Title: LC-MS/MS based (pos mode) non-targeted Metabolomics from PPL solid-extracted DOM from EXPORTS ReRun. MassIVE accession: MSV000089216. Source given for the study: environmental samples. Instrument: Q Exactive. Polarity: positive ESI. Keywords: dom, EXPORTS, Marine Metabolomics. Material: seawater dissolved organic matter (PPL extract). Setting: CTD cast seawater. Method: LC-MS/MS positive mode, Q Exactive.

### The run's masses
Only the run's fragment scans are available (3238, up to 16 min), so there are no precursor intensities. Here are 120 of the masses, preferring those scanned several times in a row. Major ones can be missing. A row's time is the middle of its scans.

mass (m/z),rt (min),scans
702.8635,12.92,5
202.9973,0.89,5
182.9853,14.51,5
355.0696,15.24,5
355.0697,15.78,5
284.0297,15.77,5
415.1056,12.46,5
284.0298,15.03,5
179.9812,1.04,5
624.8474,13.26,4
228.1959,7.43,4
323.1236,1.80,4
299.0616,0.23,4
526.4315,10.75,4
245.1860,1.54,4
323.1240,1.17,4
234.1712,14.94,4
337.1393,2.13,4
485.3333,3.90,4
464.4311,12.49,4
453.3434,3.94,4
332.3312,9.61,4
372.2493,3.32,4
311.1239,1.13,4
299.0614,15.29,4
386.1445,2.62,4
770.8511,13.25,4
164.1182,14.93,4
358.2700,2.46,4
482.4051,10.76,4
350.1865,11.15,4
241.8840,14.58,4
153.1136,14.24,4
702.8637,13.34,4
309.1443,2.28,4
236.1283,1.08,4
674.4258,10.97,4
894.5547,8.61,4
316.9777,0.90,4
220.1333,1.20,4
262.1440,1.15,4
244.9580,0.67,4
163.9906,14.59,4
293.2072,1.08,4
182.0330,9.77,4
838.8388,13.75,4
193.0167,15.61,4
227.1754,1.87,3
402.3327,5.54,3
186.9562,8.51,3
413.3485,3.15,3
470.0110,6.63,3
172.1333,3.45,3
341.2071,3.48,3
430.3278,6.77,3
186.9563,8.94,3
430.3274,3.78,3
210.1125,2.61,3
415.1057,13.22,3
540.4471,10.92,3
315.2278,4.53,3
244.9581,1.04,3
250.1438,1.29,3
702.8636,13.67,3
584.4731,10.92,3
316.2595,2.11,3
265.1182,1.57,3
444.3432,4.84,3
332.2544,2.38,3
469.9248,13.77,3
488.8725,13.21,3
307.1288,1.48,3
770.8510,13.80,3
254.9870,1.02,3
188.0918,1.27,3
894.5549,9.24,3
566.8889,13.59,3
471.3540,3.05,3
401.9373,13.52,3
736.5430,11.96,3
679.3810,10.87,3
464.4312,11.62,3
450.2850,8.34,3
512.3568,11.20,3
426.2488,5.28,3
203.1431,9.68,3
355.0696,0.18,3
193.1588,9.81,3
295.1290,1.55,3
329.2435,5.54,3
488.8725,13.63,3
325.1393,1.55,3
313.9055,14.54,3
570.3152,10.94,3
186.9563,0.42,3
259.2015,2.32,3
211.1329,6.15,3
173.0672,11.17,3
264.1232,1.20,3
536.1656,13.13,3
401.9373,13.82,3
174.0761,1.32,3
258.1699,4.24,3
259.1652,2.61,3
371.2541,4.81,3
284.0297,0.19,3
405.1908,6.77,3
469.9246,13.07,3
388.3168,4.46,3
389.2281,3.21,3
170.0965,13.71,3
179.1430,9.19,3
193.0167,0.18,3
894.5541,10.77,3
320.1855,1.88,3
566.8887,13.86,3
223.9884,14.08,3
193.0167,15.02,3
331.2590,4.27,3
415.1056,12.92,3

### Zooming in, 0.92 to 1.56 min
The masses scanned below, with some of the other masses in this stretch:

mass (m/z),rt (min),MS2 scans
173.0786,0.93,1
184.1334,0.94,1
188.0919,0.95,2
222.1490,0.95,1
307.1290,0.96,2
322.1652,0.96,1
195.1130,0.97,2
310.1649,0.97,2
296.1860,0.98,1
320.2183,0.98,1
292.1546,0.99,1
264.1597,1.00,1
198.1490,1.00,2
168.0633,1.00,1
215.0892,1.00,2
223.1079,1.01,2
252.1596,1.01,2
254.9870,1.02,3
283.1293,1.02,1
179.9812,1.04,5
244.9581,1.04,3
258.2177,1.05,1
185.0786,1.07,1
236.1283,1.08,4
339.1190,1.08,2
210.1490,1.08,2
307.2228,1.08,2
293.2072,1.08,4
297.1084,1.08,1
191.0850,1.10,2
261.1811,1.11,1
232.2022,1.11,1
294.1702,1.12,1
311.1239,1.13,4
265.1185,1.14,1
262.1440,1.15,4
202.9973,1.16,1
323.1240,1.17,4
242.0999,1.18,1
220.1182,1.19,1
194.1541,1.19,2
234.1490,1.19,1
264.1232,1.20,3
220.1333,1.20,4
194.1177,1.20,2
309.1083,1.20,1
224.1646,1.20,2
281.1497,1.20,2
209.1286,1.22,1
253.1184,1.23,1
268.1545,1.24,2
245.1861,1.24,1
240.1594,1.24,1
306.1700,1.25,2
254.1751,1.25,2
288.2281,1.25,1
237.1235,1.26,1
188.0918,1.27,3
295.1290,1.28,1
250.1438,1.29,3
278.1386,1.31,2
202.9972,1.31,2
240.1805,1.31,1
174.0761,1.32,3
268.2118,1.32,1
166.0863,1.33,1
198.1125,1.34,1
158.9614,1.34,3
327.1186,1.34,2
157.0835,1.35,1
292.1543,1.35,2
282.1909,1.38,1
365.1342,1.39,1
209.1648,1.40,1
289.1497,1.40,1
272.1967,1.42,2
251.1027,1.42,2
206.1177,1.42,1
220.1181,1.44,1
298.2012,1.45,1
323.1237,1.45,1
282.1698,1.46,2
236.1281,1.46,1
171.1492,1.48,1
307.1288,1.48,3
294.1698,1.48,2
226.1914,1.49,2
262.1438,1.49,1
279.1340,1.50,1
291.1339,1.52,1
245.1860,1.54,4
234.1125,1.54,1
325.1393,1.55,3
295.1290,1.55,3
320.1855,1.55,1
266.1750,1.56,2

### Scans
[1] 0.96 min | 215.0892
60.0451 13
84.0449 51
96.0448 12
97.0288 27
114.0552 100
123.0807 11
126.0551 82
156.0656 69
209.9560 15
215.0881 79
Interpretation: Small ions: 156.0656 C7H10NO3+, 96.0448 C5H6NO+, 84.0449 C4H6NO+.

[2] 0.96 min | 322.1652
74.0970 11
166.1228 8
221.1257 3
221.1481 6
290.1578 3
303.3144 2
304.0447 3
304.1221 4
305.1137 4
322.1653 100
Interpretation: Ion formula probably C17H24NO5+. A better scan would help confirm this.

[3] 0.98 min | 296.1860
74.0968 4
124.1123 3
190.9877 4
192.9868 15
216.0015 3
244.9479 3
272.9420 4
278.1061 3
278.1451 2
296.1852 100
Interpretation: Ion formula probably C16H26NO4+. A better scan would help confirm this.

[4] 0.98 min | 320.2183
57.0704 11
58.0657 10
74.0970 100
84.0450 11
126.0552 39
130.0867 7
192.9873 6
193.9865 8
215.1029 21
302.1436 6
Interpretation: Small ions: 130.0867 C6H12NO2+, 126.0552 C6H8NO2+, 84.0450 C4H6NO+, 74.0970 C4H12N+, 58.0657 C3H8N+, 57.0704 C4H9+. Candidate ion formulas, none certain: C14H30N3O5+ 0.37.

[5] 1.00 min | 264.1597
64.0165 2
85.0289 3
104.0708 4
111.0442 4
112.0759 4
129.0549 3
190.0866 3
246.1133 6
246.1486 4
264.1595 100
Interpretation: Likely formula C15H21NO3 ([M+H]+, ion C15H22NO3+). (p = 0.77).
Annotated peaks:
  264.1595 C15H22NO3+ (precursor)
  246.1486 C15H20NO2+ (loss of H2O)
  190.0866 C11H12NO2+ (loss of C4H10O)
  129.0549 C6H9O3+ (loss of C9H13N)
  112.0759 C6H10NO+ (loss of C9H12O2)
  111.0442 C6H7O2+ (loss of C9H15NO)
  104.0708 C4H10NO2+ (loss of C11H12O)
  85.0289 C4H5O2+ (loss of C11H17NO)

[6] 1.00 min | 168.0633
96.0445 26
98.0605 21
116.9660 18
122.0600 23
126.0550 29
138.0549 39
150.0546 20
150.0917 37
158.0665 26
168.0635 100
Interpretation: Small ions: 126.0550 C6H8NO2+, 98.0605 C5H8NO+, 96.0445 C5H6NO+.

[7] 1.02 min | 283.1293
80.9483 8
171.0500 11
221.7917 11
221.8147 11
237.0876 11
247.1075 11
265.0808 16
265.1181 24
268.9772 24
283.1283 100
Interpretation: Ion formula probably C13H19N2O5+. A better scan would help confirm this.

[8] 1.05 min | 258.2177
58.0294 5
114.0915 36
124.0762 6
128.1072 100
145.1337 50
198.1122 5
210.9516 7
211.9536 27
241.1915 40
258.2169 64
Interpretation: Tentatively 6-amino-N-[6-(methylamino)-6-oxohexyl]hexanamide, CNC(=O)CCCCCNC(=O)CCCCCN (C13H27N3O2, [M+H]+). (p = 0.55).
Annotated peaks:
  258.2169 C13H28N3O2+ (precursor)
  241.1915 C13H25N2O2+ (loss of NH3)
  145.1337 C7H17N2O+ (loss of C6H11NO)
  128.1072 C7H14NO+ (loss of C6H14N2O)
  124.0762 C7H10NO+
  114.0915 C6H12NO+ (loss of C7H16N2O)
  58.0294 C2H4NO+
Structure candidates for C13H27N3O2 [M+H]+, most likely first:
  6-amino-N-[6-(methylamino)-6-oxohexyl]hexanamide, CNC(=O)CCCCCNC(=O)CCCCCN (55%)
  none of these (45%)

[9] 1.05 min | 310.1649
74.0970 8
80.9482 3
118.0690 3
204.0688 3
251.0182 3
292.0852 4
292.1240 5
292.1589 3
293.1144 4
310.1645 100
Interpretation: Ion formula probably C16H24NO5+. A better scan would help confirm this.

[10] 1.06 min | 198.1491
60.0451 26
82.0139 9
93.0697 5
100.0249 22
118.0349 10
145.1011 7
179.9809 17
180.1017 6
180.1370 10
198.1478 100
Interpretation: Small ions: 93.0697 C7H9+.

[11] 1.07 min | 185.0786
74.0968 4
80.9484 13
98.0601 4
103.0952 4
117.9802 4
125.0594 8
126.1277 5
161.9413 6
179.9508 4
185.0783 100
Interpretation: Unassigned.

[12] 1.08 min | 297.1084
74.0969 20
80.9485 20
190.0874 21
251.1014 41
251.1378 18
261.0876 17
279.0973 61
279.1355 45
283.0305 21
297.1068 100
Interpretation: Likely formula C13H16N2O6 ([M+H]+, ion C13H17N2O6+).

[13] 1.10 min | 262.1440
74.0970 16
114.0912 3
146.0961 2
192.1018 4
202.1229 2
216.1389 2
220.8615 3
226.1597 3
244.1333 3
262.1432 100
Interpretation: Likely formula C15H19NO3 ([M+H]+, ion C15H20NO3+). (p = 0.75).
Annotated peaks:
  262.1432 C15H20NO3+ (precursor)
  244.1333 C15H18NO2+ (loss of H2O)
  216.1389 C14H18NO+ (loss of CH2O2)
  202.1229 C13H16NO+ (loss of C2H4O2)
  192.1018 C11H14NO2+ (loss of C4H6O)
  146.0961 C10H12N+ (loss of C5H8O3)
  114.0912 C6H12NO+ (loss of C9H8O2)
  74.0970 C4H12N+ (loss of C11H8O3)

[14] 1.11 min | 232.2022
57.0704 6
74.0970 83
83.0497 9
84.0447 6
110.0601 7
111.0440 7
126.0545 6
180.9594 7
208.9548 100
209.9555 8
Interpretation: Small ions: 74.0970 C4H12N+, 57.0704 C4H9+.

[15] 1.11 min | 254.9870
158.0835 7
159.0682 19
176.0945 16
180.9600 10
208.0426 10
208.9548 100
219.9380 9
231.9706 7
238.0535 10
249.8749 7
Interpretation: Reads as inorganic or metal-containing ion. (p = 0.80)

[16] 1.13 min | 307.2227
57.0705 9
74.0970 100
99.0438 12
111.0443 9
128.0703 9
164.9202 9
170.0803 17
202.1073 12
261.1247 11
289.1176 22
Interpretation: Small ions: 74.0970 C4H12N+, 57.0705 C4H9+. Candidate ion formulas, none certain: C14H31N2O5+ 0.15.

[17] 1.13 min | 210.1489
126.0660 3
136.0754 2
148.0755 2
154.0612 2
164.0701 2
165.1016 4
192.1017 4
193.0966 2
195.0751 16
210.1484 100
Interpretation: Ion formula C12H20NO2+; adduct and structure open. A better scan would help confirm this.

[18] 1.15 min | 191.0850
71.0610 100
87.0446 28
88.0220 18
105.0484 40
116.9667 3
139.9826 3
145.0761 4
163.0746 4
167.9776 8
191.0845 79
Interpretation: Likely formula C7H14N2O2S ([M+H]+, ion C7H15N2O2S+). (p = 0.77).
Annotated peaks:
  191.0845 C7H15N2O2S+ (precursor)
  105.0484 C3H9N2S+ (loss of C4H6O2)
  88.0220 C3H6NS+ (loss of C4H9NO2)
  87.0446 C4H7O2+ (loss of C3H8N2S)
  71.0610 C3H7N2+ (loss of C4H8O2S)

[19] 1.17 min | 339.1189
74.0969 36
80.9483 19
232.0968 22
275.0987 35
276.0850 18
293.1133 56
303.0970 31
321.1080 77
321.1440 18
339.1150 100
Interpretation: Likely formula C15H18N2O7 ([M+H]+, ion C15H19N2O7+).

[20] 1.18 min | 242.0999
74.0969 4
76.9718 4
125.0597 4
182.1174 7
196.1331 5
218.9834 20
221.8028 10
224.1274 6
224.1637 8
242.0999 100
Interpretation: Ion formula C9H17NNaO5+; adduct and structure open. This ion alone may not settle the call.

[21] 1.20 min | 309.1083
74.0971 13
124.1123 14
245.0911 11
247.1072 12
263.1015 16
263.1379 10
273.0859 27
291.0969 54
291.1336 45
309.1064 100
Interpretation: Small ions: 124.1123 C8H14N+, 74.0971 C4H12N+.

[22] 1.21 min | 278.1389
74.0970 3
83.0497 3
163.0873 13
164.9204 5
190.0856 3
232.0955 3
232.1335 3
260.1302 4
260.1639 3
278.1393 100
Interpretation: Likely formula C15H19NO4 ([M+H]+, ion C15H20NO4+).

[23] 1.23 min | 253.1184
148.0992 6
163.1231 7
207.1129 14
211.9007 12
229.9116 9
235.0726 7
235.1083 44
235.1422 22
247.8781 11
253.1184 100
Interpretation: Likely formula C12H16N2O4 ([M+H]+, ion C12H17N2O4+). (p = 0.84).
Annotated peaks:
  253.1184 C12H17N2O4+ (precursor)
  235.1083 C12H15N2O3+ (loss of H2O)
  207.1129 C11H15N2O2+ (loss of CH2O2)
  163.1231 C10H15N2+ (loss of C2H2O4)
  148.0992 C9H12N2+•
Structure candidates for C12H16N2O4 [M+H]+, most likely first:
  3-ethyl-2,5-pyrazinedipropanoic acid, CCc1nc(CCC(=O)O)cnc1CCC(=O)O (20%)
  none of these (80%)

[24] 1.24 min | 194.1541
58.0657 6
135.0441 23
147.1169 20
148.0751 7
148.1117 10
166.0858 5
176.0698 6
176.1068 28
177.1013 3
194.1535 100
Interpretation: Ion formula probably C12H20NO+. A better scan would help confirm this.

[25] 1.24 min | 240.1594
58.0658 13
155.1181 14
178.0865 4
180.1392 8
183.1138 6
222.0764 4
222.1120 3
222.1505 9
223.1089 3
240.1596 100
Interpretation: Ion formula C13H22NO3+; adduct and structure open.

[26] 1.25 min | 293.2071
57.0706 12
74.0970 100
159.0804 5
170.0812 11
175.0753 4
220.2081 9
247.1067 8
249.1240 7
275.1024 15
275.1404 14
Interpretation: Ion formula probably C13H29N2O5+. This ion alone may not settle the call. (p = 0.70).
Annotated peaks:
  159.0804 C11H11O+
  74.0970 C4H12N+
  57.0706 C4H9+

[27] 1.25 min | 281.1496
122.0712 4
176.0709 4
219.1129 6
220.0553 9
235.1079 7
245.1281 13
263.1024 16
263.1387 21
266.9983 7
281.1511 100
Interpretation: Ion formula probably C14H21N2O4+.

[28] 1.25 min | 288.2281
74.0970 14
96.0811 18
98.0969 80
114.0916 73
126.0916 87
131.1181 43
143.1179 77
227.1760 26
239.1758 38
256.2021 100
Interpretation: Precursor loses CH4O to 256.2021. Candidate ion formulas, none certain: C14H30N3O3+ 0.55. The first would be C14H29N3O3 as [M+H]+. Under C14H30N3O3+: peaks explained: 256.2021 C13H26N3O2+, 239.1758 C13H23N2O2+, 227.1760 C12H23N2O2+, 143.1179 C7H15N2O+, 131.1181 C6H15N2O+, 126.0916 C7H12NO+, 114.0916 C6H12NO+, 98.0969 C6H12N+, 96.0811 C6H10N+, 74.0970 C4H12N+.

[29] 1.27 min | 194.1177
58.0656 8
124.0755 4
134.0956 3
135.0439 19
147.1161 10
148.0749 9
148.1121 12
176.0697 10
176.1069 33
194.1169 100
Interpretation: Likely formula C11H15NO2 ([M+H]+, ion C11H16NO2+). (p = 0.84).
Annotated peaks:
  194.1169 C11H16NO2+ (precursor)
  176.1069 C11H14NO+ (loss of H2O)
  148.1121 C10H14N+ (loss of CH2O2)
  135.0439 C8H7O2+ (loss of C3H9N)
  124.0755 C7H10NO+ (loss of C4H6O)
  58.0656 C3H8N+ (loss of C8H8O2)

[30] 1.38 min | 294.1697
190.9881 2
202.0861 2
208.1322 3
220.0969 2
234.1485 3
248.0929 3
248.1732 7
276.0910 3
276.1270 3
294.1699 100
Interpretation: Ion formula probably C16H24NO4+. A better scan would help confirm this.

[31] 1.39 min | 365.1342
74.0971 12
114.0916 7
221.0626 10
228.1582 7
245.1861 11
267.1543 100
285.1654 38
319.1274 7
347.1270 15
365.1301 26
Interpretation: Small ions: 114.0916 C6H12NO+, 74.0971 C4H12N+.

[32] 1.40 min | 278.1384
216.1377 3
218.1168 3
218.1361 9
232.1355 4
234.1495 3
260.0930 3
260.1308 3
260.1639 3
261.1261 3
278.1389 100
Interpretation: Ion formula C15H20NO4+; adduct and structure open. A better scan would help confirm this.

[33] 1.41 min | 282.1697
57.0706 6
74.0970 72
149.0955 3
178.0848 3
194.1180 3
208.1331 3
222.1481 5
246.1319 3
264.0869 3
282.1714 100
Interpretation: Likely formula C15H23NO4 ([M+H]+, ion C15H24NO4+). (p = 0.78).
Annotated peaks:
  282.1714 C15H24NO4+ (precursor)
  194.1180 C11H16NO2+ (loss of C4H8O2)
  74.0970 C4H12N+
  57.0706 C4H9+

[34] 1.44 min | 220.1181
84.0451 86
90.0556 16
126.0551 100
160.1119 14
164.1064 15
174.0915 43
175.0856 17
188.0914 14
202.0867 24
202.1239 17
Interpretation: Likely formula C9H17NO5 ([M+H]+, ion C9H18NO5+). (p = 0.71).
Annotated peaks:
  188.0914 C8H14NO4+ (loss of CH4O)
  126.0551 C6H8NO2+
  90.0556 C3H8NO2+ (loss of C6H10O3)
  84.0451 C4H6NO+ (loss of C5H12O4)
Structure candidates for C9H17NO5 [M+H]+, most likely first:
  5-amino-2-(hydroxymethyl)-6-prop-2-enoxyoxane-3,4-diol, C=CCOC1OC(CO)C(O)C(O)C1N (17%)
  2-amino-5-(2,2-dimethyl-1,3-dioxolan-4-yl)oxolane-3,4-diol, CC1(C)OCC(C2OC(N)C(O)C2O)O1 (11%)
  COC1OC2COC(C)OC2C(O)C1N (8%)
  CC1(C)OC2OC(C(N)CO)C(O)C2O1 (4%)
  none of these (60%)

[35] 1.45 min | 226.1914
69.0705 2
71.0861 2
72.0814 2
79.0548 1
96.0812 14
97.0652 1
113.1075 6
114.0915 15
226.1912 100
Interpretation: Likely formula C12H23N3O ([M+H]+, ion C12H24N3O+). (p = 0.76).
Annotated peaks:
  226.1912 C12H24N3O+ (precursor)
  114.0915 C6H12NO+ (loss of C6H12N2)
  113.1075 C6H13N2+ (loss of C6H11NO)
  97.0652 C6H9O+ (loss of C6H15N3)
  96.0812 C6H10N+ (loss of C6H14N2O)
  72.0814 C4H10N+ (loss of C8H14N2O)
  71.0861 C5H11+ (loss of C7H13N3O)
  69.0705 C5H9+ (loss of C7H15N3O)

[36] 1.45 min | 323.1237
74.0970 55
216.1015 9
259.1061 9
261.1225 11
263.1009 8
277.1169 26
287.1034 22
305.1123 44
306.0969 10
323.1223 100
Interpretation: Precursor loses NH3 to 306.0969, 2 H2O to 287.1034. Small ions: 74.0970 C4H12N+.

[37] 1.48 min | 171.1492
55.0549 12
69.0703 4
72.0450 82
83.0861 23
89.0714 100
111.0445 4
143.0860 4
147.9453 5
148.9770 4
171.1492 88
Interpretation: Likely formula C9H18N2O ([M+H]+, ion C9H19N2O+). (p = 0.89).
Annotated peaks:
  171.1492 C9H19N2O+ (precursor)
  89.0714 C3H9N2O+ (loss of C6H10)
  83.0861 C6H11+ (loss of C3H8N2O)
  72.0450 C3H6NO+ (loss of C6H13N)
  55.0549 C4H7+ (loss of C5H12N2O)
Structure candidates for C9H18N2O [M+H]+, most likely first:
  3-Cyclohexyl-1,1-dimethylurea, CN(C)C(=O)NC1CCCCC1 (14%)
  none of these (86%)

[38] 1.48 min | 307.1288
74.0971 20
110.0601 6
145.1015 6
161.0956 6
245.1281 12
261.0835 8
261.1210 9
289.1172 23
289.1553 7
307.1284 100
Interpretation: Ion formula probably C15H19N2O5+.

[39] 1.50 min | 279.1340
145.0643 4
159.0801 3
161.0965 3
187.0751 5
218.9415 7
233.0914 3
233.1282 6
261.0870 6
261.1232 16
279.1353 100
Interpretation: Ion formula probably C14H19N2O4+. (p = 0.57).
Annotated peaks:
  279.1353 C14H19N2O4+ (precursor)
  261.1232 C14H17N2O3+ (loss of H2O)
  233.1282 C13H17N2O2+ (loss of CH2O2)
  187.0751 C12H11O2+ (loss of C2H8N2O2)
  161.0965 C11H13O+ (loss of C3H6N2O3)
  159.0801 C11H11O+ (loss of C3H8N2O3)
  145.0643 C10H9O+ (loss of C4H10N2O3)

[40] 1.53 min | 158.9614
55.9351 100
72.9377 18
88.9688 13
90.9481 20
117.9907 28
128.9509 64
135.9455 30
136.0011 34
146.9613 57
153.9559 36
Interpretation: Reads as salt cluster ion. (p = 0.80)

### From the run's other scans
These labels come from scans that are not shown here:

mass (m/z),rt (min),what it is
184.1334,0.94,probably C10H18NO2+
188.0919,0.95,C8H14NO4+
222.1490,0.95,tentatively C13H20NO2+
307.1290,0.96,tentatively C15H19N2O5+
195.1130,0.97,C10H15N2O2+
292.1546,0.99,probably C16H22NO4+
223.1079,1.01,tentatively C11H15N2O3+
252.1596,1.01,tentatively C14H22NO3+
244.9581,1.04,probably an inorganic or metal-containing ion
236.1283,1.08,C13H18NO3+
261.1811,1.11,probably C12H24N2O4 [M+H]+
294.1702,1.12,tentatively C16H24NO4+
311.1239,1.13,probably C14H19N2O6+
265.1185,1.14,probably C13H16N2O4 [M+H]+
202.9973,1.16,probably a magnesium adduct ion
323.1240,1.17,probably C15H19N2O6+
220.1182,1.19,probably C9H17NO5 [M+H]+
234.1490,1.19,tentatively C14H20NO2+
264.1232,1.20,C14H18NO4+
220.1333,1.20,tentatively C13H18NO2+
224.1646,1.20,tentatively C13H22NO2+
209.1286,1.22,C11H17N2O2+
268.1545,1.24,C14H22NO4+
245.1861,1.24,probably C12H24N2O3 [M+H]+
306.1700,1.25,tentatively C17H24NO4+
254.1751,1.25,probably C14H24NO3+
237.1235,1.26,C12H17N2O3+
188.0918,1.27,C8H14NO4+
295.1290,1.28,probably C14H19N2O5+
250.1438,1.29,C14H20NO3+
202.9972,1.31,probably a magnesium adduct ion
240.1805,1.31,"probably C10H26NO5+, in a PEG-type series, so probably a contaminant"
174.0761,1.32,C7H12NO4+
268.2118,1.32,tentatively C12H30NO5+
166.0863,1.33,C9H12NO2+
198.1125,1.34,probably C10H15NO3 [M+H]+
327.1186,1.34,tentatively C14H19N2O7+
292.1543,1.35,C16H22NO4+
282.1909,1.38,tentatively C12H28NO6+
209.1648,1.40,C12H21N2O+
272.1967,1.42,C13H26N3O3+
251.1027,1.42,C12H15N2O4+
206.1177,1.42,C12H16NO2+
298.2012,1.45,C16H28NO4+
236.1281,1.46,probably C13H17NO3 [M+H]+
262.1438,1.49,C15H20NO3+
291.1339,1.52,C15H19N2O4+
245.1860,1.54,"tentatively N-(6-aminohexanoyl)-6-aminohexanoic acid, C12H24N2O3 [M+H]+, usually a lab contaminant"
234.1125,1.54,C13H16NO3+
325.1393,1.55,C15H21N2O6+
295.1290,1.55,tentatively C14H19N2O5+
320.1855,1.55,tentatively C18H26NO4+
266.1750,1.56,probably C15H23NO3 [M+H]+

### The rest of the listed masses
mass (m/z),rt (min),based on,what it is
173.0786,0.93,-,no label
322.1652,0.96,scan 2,tentatively C17H24NO5+
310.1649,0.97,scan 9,tentatively C16H24NO5+
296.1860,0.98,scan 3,tentatively C16H26NO4+
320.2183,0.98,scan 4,no label
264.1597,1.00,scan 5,probably C15H21NO3 [M+H]+
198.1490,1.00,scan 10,no label
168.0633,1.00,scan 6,no label
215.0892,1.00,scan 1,no label
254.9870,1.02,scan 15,probably an inorganic or metal-containing ion
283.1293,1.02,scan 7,tentatively C13H19N2O5+
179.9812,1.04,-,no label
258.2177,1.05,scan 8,"tentatively 6-amino-N-[6-(methylamino)-6-oxohexyl]hexanamide, C13H27N3O2 [M+H]+, usually a lab contaminant"
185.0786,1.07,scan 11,no label
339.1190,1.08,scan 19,probably C15H18N2O7 [M+H]+
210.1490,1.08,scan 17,probably C12H20NO2+
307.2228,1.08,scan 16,no label
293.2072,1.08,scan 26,tentatively C13H29N2O5+
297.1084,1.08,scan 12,probably C13H16N2O6 [M+H]+
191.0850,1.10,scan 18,probably C7H14N2O2S [M+H]+
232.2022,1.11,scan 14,no label
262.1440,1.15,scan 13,probably C15H19NO3 [M+H]+
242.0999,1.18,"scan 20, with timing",probably [M+Na]+ of the molecule that gives 220.1182 (C9H17NO5)
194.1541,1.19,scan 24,tentatively C12H20NO+
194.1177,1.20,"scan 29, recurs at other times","probably C11H15NO2 [M+H]+ (perhaps background, or a peak's tail)"
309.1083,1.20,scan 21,no label
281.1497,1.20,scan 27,tentatively C14H21N2O4+
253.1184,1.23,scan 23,probably C12H16N2O4 [M+H]+
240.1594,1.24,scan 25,probably C13H22NO3+
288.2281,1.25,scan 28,no label
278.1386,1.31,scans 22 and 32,probably C15H19NO4 [M+H]+
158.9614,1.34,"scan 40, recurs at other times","probably a salt cluster ion (perhaps background, or a peak's tail)"
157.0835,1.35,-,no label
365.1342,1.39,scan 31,no label
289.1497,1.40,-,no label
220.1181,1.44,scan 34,probably C9H17NO5 [M+H]+
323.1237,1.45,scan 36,no label
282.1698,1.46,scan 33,probably C15H23NO4 [M+H]+
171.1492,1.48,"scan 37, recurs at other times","probably C9H18N2O [M+H]+ (perhaps background, or a peak's tail)"
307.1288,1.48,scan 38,tentatively C15H19N2O5+
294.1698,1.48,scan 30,tentatively C16H24NO4+
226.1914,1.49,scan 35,probably C12H23N3O [M+H]+
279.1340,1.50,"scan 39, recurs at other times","tentatively C14H19N2O4+ (perhaps background, or a peak's tail)"

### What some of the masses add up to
- At 1.19 min, 2 masses probably come from one molecule, C9H17NO5: 220.1182 [M+H]+ and 242.0999 [M+Na]+.